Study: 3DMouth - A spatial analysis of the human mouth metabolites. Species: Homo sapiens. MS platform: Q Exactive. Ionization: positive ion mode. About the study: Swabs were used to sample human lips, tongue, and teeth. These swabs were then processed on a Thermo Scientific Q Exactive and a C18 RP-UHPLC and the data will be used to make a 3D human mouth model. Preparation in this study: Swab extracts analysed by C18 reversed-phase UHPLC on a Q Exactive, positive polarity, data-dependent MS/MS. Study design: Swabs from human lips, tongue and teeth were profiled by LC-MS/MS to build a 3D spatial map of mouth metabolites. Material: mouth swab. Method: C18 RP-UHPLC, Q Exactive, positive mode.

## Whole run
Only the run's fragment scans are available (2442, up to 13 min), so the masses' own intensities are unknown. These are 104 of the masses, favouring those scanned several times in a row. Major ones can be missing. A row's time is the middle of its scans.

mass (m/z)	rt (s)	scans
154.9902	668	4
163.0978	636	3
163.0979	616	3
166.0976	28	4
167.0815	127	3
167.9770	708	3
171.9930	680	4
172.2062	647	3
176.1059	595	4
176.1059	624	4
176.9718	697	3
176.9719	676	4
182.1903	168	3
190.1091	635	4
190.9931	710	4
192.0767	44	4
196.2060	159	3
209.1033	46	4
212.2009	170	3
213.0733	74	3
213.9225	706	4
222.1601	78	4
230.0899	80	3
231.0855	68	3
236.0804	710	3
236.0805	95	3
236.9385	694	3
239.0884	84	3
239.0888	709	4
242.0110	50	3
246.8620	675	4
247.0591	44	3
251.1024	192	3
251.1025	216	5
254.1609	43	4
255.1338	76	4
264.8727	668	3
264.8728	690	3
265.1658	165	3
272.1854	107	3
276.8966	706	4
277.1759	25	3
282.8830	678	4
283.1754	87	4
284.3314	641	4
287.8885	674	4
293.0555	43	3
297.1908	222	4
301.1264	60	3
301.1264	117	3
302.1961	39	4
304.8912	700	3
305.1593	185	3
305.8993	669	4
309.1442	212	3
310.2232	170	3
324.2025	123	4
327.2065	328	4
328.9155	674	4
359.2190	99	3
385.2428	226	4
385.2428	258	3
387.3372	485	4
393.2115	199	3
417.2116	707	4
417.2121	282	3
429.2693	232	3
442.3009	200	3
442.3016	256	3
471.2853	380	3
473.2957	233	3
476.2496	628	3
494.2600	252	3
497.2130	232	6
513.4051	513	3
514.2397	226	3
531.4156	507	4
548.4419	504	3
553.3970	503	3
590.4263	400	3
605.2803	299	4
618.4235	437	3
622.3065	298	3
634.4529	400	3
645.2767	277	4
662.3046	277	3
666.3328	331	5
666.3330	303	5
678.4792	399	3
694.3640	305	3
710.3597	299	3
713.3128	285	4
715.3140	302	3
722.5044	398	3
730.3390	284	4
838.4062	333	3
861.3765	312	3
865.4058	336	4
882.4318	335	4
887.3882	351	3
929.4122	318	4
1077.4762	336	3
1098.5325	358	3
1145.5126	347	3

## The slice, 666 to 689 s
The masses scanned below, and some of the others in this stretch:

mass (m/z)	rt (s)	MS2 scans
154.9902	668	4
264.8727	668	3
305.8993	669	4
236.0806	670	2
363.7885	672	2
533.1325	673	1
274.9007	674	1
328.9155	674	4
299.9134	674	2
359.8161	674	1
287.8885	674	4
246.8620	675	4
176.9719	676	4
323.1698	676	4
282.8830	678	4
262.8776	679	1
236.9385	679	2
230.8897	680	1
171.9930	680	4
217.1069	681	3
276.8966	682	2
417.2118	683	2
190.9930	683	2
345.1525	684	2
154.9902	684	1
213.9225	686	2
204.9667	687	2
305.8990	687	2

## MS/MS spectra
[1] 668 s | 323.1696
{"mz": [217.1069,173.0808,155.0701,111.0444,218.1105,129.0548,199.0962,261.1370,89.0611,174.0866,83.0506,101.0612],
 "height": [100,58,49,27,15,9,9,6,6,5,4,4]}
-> Ion formula C14H27O8+; adduct and structure open. Estimated probability 0.98.
Fragment ions: 83.0506: C5H7O+; 89.0611: C4H9O2+; 101.0612: C5H9O2+; 111.0444: C6H7O2+; 129.0548: C6H9O3+; 261.1370: C12H21O6+ (loss of C2H6O2)

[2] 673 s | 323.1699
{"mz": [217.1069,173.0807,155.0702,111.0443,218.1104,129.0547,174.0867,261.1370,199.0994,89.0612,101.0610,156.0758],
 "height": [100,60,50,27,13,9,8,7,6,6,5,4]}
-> Ion formula C14H27O8+; adduct and structure open. Estimated probability 0.98.
Fragment ions: 89.0612: C4H9O2+; 101.0610: C5H9O2+; 111.0443: C6H7O2+; 129.0547: C6H9O3+; 261.1370: C12H21O6+ (loss of C2H6O2)

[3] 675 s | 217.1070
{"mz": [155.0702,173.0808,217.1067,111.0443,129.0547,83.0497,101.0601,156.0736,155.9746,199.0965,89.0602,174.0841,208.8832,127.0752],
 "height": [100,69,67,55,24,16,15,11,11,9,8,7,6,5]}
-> Ion formula C10H17O5+; adduct and structure open. Estimated probability 0.99.
Fragment ions: 83.0497: C5H7O+; 89.0602: C4H9O2+; 101.0601: C5H9O2+; 111.0443: C6H7O2+; 127.0752: C7H11O2+ (loss of C3H6O3); 129.0547: C6H9O3+ (loss of C4H8O2); 199.0965: C10H15O4+ (loss of H2O)

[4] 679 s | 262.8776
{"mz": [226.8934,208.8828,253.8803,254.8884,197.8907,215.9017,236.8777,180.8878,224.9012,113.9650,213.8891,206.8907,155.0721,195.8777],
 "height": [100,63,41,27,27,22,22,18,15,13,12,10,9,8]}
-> Reads as inorganic or metal-containing ion. Estimated probability 0.80.

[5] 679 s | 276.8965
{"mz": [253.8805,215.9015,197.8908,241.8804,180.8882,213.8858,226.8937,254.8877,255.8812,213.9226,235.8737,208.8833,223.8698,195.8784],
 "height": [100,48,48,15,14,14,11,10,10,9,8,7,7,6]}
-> Reads as inorganic or metal-containing ion. Estimated probability 0.80.

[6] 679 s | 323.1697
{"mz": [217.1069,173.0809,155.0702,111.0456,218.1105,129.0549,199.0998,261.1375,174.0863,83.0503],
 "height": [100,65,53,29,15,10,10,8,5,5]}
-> Ion formula C14H27O8+; adduct and structure open. Estimated probability 0.98. Class: Fatty Acyls.
Fragment ions: 83.0503: C5H7O+; 111.0456: C6H7O2+; 129.0549: C6H9O3+

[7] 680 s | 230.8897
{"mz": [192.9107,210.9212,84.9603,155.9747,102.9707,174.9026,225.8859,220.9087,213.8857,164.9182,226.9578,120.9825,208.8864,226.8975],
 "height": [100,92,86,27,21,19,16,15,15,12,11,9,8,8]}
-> Reads as inorganic or metal-containing ion. Estimated probability 0.80.

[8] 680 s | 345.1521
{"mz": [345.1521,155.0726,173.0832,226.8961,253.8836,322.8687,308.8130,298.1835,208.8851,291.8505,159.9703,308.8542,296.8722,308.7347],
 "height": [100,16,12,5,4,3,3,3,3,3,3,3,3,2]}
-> Tentative composition C16H25O8+. May be an in-source fragment.

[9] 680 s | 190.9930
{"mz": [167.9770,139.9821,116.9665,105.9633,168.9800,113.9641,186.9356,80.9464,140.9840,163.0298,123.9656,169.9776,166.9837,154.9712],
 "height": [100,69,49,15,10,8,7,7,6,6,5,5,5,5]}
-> Reads as inorganic or metal-containing ion. Estimated probability 0.80.

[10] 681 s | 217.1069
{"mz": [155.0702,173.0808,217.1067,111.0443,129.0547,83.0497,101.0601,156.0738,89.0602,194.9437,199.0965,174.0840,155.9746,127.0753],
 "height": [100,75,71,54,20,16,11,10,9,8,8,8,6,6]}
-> Ion formula C10H17O5+; adduct and structure open. May be an in-source fragment. Estimated probability 0.99.
Fragment ions: 83.0497: C5H7O+; 89.0602: C4H9O2+; 101.0601: C5H9O2+; 111.0443: C6H7O2+; 127.0753: C7H11O2+ (loss of C3H6O3); 129.0547: C6H9O3+ (loss of C4H8O2); 199.0965: C10H15O4+ (loss of H2O)

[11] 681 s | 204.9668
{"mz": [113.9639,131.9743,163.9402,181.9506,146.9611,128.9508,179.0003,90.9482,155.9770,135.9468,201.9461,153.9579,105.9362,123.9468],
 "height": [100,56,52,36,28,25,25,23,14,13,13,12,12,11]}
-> Reads as inorganic or metal-containing ion. Estimated probability 0.80.

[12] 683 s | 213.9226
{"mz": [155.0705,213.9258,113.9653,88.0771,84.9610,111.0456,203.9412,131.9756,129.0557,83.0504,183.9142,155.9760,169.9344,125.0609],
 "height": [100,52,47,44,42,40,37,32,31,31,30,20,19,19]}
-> Reads as iron adduct ion (FeC5H3N2O2Cl+). Estimated probability 0.87.

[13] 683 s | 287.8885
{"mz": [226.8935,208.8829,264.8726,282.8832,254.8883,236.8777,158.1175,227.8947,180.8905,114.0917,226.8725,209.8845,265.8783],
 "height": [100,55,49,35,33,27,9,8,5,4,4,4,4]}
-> Reads as inorganic or metal-containing ion. Estimated probability 0.80.

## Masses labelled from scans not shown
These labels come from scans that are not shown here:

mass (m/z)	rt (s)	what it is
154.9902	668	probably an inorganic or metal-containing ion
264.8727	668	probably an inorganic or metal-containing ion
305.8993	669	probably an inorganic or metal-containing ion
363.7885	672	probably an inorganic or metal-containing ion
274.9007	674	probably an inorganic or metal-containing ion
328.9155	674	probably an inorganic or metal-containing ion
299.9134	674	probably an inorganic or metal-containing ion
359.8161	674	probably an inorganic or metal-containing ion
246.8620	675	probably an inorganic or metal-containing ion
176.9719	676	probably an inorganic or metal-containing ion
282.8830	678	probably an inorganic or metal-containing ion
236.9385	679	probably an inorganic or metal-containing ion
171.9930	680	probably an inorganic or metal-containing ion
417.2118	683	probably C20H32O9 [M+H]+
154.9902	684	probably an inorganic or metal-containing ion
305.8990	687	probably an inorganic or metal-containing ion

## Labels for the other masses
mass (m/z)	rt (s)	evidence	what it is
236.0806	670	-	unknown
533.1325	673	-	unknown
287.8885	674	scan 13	probably an inorganic or metal-containing ion
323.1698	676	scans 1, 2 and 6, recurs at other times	C14H27O8+ (perhaps background, or a peak's tail)
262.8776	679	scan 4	probably an inorganic or metal-containing ion
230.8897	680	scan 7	probably an inorganic or metal-containing ion
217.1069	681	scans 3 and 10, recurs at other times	C10H17O5+ (perhaps background, or a peak's tail)
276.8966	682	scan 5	probably an inorganic or metal-containing ion
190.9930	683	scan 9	probably an inorganic or metal-containing ion
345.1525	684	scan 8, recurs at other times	tentatively C16H25O8+ (perhaps background, or a peak's tail)
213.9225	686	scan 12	probably an iron adduct ion
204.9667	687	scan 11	probably an inorganic or metal-containing ion